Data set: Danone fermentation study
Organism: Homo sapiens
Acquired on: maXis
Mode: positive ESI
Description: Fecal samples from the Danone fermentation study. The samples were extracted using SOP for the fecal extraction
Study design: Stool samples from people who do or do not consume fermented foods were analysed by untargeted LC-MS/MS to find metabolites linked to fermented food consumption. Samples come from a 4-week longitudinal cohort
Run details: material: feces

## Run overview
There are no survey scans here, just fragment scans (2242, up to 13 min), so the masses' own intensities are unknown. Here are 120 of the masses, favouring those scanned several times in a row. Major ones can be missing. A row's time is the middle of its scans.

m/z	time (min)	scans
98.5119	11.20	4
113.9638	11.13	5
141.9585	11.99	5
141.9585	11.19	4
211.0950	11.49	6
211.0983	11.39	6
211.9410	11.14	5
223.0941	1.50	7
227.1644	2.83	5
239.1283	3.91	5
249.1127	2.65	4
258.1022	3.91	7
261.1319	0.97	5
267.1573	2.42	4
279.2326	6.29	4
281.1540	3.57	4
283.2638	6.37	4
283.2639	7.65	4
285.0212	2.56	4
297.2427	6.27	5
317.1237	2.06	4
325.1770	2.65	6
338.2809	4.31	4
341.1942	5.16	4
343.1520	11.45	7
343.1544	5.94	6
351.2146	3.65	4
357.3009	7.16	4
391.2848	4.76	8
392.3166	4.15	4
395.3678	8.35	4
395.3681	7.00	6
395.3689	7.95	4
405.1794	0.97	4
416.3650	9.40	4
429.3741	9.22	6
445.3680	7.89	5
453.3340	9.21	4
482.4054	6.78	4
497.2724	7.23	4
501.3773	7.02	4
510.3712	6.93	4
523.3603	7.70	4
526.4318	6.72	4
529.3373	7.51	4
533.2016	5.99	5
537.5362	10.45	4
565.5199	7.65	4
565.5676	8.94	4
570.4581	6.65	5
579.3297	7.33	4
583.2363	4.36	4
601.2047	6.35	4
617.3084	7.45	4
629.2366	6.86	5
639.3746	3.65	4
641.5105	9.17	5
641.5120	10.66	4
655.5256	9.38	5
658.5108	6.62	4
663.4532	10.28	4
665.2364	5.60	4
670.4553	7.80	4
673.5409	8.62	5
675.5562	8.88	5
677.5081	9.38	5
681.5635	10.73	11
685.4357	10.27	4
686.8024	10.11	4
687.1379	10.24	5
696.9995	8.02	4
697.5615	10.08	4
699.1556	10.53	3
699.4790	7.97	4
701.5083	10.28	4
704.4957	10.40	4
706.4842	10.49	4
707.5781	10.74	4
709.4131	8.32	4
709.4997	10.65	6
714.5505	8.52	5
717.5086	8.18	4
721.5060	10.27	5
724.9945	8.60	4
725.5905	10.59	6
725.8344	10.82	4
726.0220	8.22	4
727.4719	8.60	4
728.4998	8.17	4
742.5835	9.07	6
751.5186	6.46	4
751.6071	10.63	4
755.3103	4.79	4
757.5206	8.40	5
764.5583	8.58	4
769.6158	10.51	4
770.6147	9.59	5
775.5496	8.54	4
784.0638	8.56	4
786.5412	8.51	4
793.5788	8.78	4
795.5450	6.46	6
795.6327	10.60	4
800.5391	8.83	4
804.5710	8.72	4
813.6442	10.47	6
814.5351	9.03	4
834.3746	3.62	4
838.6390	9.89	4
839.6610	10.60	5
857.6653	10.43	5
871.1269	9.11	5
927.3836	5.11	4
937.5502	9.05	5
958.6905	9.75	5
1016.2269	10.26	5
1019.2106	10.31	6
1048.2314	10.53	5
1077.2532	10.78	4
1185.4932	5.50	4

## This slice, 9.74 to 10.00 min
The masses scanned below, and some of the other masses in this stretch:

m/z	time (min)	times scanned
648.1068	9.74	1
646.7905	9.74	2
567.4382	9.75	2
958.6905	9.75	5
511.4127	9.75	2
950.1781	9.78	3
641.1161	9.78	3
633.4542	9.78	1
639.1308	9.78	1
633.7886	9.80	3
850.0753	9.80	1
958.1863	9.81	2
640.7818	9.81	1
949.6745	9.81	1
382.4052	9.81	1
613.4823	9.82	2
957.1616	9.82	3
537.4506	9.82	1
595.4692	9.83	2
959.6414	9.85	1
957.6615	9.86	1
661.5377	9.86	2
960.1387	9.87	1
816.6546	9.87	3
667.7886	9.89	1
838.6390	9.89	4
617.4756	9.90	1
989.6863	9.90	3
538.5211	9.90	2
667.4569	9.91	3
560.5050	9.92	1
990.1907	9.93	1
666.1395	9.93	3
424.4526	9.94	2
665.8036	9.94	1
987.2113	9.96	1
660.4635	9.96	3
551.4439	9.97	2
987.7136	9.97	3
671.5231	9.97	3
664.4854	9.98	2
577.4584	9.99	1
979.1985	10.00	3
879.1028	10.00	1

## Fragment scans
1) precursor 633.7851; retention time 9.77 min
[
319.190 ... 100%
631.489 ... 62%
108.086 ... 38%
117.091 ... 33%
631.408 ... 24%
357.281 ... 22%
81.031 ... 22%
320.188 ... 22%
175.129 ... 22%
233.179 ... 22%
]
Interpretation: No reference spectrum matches. Formula: undetermined. Small ions: 117.091 C6H13O2+.

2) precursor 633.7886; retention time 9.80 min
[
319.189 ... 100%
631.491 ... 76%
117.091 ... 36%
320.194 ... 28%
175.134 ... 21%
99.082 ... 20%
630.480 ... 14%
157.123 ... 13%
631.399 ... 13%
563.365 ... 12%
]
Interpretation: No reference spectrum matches. Formula: undetermined. Small ions: 157.123 C9H17O2+.

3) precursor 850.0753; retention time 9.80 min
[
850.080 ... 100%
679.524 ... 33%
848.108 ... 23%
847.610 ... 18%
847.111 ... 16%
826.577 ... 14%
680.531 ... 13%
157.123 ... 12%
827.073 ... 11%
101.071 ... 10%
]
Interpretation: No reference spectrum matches. Formula: undetermined. Small ions: 157.123 C9H17O2+, 101.071 C4H9N2O+.

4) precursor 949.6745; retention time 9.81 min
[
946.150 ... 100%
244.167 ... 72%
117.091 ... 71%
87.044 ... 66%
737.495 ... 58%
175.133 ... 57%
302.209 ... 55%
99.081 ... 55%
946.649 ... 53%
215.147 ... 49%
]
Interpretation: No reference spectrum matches. Formula: undetermined. Small ions: 99.081 C6H11O+, 87.044 C4H7O2+.

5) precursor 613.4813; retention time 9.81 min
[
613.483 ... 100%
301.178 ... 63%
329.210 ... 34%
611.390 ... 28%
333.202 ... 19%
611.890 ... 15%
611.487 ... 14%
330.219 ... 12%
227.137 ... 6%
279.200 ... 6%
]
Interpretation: Best ion formula, uncertain: C39H65O5+. A better scan would help confirm this.

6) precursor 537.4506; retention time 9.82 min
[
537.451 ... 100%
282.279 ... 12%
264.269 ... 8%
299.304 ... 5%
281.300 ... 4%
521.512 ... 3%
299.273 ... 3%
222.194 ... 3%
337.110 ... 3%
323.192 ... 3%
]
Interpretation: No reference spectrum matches. Formula: undetermined.

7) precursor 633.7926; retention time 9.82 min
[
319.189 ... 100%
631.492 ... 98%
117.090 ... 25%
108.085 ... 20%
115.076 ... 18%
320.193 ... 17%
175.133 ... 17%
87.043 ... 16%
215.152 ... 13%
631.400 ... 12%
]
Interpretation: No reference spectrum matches. Formula: undetermined. Small ions: 115.076 C6H11O2+, 87.043 C4H7O2+.

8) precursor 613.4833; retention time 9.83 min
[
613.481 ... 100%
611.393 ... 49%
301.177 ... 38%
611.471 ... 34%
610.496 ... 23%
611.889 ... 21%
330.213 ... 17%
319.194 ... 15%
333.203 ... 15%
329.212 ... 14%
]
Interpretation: Best ion formula, uncertain: C39H65O5+. A better scan would help confirm this.

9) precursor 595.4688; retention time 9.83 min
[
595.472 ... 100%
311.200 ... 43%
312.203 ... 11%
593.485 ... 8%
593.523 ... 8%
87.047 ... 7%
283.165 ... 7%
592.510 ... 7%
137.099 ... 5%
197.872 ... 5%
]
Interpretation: Best ion formula, uncertain: C39H63O4+. A better scan would help confirm this.

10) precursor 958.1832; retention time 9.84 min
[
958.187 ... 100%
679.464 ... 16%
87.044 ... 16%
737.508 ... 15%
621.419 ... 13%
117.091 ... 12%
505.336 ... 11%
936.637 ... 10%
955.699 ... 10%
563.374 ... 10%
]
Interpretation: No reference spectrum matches. Formula: undetermined. Small ions: 117.091 C6H13O2+, 87.044 C4H7O2+.

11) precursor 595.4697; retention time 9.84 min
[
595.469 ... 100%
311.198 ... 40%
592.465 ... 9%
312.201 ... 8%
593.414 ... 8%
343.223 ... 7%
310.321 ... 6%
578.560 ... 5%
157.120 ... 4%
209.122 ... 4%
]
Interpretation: Best ion formula, uncertain: C39H63O4+. A better scan would help confirm this.

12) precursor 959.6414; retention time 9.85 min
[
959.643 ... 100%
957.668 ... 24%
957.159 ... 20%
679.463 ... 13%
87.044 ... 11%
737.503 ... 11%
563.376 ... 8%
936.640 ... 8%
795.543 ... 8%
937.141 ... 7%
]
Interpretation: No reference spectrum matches. Formula: undetermined. Small ions: 87.044 C4H7O2+.

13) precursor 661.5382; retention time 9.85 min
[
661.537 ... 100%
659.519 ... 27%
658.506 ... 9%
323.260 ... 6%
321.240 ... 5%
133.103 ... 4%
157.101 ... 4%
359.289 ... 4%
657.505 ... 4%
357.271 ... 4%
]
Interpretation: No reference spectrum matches. Formula: undetermined. Small ions: 157.101 C12H13+.

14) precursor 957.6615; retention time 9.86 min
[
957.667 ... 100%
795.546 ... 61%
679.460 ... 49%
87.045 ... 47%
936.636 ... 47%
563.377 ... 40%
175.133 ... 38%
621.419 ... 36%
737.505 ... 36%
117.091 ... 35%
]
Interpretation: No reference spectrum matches. Formula: undetermined. Small ions: 117.091 C6H13O2+, 87.045 C4H7O2+.

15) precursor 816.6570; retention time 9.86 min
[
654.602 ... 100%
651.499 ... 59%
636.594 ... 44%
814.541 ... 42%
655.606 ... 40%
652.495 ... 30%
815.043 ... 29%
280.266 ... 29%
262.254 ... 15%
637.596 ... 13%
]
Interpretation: Best ion formula, uncertain: C46H90NO10+. A better scan would help confirm this.

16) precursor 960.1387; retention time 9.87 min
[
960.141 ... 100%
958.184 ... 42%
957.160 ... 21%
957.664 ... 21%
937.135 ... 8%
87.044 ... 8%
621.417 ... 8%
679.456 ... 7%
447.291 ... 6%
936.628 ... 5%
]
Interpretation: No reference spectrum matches. Formula: undetermined. Small ions: 87.044 C4H7O2+.

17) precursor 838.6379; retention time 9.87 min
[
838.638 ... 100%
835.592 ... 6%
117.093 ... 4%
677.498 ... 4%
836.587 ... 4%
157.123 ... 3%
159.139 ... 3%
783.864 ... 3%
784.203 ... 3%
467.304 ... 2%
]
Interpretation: Ion formula C46H89NNaO10+; adduct and structure open. Another ion of the same compound would help confirm this.

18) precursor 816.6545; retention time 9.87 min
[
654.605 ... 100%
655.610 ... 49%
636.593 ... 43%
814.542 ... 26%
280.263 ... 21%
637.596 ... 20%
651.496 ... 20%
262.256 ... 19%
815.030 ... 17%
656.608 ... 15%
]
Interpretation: A weak lead: HexCer 40:1;O4, C46H89NO10, [M+H]+. A better scan would help confirm this.
Peak formulas, by exact mass: 280.263 C18H34NO+; 636.593 C40H78NO4+; 654.605 C40H80NO5+

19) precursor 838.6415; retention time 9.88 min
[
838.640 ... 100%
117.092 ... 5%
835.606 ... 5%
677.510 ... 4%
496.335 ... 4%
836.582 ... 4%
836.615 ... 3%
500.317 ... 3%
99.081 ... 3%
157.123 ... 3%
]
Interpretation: Comes out with scan 18, and together they fit one molecule, C46H89NO10, as [M+H]+ there and [M+Na]+ here. The ion is then C46H89NNaO10+.

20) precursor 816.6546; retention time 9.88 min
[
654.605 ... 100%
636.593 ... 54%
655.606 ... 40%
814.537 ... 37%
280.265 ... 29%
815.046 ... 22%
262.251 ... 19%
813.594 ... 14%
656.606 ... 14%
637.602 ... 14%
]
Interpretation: A weak lead: HexCer 40:1;O4, C46H89NO10, [M+H]+.
Peak formulas, by exact mass: 280.265 C18H34NO+; 636.593 C40H78NO4+; 654.605 C40H80NO5+

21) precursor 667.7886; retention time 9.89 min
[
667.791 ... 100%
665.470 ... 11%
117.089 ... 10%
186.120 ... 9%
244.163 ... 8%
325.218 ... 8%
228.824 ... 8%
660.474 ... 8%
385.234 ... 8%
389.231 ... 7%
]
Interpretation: Likely inorganic or metal-containing ion. A better scan would help confirm this.

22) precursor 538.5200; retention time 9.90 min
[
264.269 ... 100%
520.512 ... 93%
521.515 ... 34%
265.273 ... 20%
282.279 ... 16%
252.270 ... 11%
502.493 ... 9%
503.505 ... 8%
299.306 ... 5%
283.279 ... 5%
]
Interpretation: The fragments point to ceramide: Cer 18:1;O2/16:0, C34H67NO3, [M+H]+. Double-bond positions are not determined.
Peak formulas, by exact mass: 252.270 C17H34N+; 264.269 C18H34N+; 282.279 C18H36NO+; 520.512 C34H66NO2+ (loss of H2O)

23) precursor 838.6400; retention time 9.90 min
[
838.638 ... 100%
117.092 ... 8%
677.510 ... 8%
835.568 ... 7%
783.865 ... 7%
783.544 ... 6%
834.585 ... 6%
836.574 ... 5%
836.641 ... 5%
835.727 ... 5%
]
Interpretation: Appears at about the same time as scan 18, and together they fit one molecule, C46H89NO10, as [M+H]+ there and [M+Na]+ here. That would make the ion C46H89NNaO10+.

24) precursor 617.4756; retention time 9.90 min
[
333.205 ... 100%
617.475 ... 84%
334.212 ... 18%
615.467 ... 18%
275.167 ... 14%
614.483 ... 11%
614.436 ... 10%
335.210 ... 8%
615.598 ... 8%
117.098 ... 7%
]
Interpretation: Best ion formula, uncertain: C38H65O6+. A better scan would help confirm this.
Candidates for C38H64O6 [M+H]+, with the chance of each: C=C1CC2OC2C2(CCC(C(=CC=CC(C)(C)O)COC(=O)CCCCCCCCCCCCCCCCC)C1CO)CO2 (11%); none of these (89%)
Peak formulas, by exact mass: 333.205 C20H29O4+; 617.475 C38H65O6+ precursor

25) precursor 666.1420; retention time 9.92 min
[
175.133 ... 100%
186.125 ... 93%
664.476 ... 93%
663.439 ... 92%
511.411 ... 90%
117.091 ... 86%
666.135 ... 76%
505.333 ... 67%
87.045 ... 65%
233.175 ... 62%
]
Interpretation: Likely inorganic or metal-containing ion. A better scan would help confirm this.

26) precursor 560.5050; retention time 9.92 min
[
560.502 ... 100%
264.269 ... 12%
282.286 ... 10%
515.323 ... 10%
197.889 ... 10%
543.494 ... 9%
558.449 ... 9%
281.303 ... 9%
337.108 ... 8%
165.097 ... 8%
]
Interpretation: Elutes with scan 22, and the two masses fit one molecule, C34H67NO3, as [M+H]+ there and [M+Na]+ here. That would make the ion C34H67NNaO3+.

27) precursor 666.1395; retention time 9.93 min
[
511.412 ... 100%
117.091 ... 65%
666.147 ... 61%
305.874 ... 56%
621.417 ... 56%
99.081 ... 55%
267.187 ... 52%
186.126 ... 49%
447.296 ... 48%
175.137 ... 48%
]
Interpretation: Likely inorganic or metal-containing ion. A better scan would help confirm this.

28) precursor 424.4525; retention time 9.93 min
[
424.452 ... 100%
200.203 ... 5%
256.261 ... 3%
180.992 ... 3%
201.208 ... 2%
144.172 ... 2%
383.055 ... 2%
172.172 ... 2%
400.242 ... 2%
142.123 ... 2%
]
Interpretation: Best ion formula, uncertain: C28H58NO+. A better scan would help confirm this.

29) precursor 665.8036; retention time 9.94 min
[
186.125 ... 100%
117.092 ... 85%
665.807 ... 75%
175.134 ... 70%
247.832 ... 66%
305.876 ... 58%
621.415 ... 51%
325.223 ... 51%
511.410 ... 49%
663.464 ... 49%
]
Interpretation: Likely inorganic or metal-containing ion. A better scan would help confirm this.

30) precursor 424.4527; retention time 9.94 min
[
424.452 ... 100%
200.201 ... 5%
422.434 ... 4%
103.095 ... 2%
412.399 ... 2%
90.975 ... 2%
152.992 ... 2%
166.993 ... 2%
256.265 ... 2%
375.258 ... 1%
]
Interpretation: Best ion formula, uncertain: C28H58NO+. A better scan would help confirm this.

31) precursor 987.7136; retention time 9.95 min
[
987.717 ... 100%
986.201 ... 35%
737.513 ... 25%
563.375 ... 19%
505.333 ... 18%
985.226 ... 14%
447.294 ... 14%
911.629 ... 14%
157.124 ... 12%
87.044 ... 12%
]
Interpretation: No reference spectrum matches. Formula: undetermined. Small ions: 87.044 C4H7O2+.

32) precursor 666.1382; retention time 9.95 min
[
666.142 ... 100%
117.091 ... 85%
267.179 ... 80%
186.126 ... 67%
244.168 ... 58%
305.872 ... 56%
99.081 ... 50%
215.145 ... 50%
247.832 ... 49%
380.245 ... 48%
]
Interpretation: Likely inorganic or metal-containing ion. A better scan would help confirm this.

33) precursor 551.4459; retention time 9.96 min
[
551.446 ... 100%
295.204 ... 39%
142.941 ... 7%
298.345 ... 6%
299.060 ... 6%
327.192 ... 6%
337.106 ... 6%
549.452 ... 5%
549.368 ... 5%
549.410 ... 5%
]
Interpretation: Best ion formula, uncertain: C37H59O3+.

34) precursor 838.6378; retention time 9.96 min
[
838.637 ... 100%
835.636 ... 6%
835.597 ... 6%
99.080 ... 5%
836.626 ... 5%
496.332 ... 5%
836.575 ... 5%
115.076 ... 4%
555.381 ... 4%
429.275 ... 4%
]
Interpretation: Elutes with scan 18, and together they fit one molecule, C46H89NO10, as [M+H]+ there and [M+Na]+ here. So this ion is probably C46H89NNaO10+.

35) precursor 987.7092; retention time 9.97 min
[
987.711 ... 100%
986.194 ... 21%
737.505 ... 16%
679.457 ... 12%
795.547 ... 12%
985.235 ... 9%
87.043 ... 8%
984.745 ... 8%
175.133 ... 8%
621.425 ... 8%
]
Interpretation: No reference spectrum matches. Formula: undetermined. Small ions: 87.043 C4H7O2+.

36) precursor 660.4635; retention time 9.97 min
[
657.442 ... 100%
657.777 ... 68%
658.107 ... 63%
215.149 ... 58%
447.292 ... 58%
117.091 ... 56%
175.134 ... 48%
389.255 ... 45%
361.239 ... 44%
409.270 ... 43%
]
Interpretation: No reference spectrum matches. Formula: undetermined.

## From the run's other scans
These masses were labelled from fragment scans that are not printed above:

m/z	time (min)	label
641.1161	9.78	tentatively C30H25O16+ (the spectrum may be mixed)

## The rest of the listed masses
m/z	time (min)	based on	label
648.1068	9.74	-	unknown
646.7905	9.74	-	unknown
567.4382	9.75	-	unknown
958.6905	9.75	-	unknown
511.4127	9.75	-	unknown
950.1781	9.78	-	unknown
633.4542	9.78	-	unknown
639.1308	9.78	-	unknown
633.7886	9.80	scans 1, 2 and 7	unknown
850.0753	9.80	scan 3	unknown
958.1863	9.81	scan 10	unknown
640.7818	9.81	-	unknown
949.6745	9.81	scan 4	unknown
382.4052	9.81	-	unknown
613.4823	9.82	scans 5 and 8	tentatively C39H65O5+
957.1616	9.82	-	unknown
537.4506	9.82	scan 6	unknown
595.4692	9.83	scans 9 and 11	tentatively C39H63O4+
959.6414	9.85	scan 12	unknown
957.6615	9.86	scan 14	unknown
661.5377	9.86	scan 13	unknown
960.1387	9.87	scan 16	unknown
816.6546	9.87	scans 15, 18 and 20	tentatively HexCer 40:1;O4, C46H89NO10 [M+H]+
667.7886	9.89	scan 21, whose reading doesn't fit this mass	unknown
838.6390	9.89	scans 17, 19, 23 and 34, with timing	probably [M+Na]+ of the molecule that gives 816.6546 (tentatively HexCer 40:1;O4)
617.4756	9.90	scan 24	tentatively C38H65O6+
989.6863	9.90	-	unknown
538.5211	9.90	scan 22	Cer 18:1;O2/16:0, C34H67NO3 [M+H]+
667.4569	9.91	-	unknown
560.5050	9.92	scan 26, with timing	probably [M+Na]+ of the molecule that gives 538.5211 (Cer 18:1;O2/16:0)
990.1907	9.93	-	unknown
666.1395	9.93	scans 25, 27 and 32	probably an inorganic or metal-containing ion
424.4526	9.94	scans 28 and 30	tentatively C28H58NO+
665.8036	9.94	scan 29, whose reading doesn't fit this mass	unknown
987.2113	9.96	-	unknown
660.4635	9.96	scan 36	unknown
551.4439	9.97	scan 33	tentatively C37H59O3+
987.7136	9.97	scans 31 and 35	unknown
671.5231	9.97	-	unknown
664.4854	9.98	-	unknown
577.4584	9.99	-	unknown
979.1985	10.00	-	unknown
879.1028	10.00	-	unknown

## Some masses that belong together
- At 9.87 min, 2 masses probably come from one molecule, tentatively HexCer 40:1;O4 (C46H89NO10): 816.6546 [M+H]+ and 838.6390 [M+Na]+.
- At 9.90 min, 2 masses probably come from one molecule, Cer 18:1;O2/16:0 (C34H67NO3): 538.5211 [M+H]+ and 560.5050 [M+Na]+.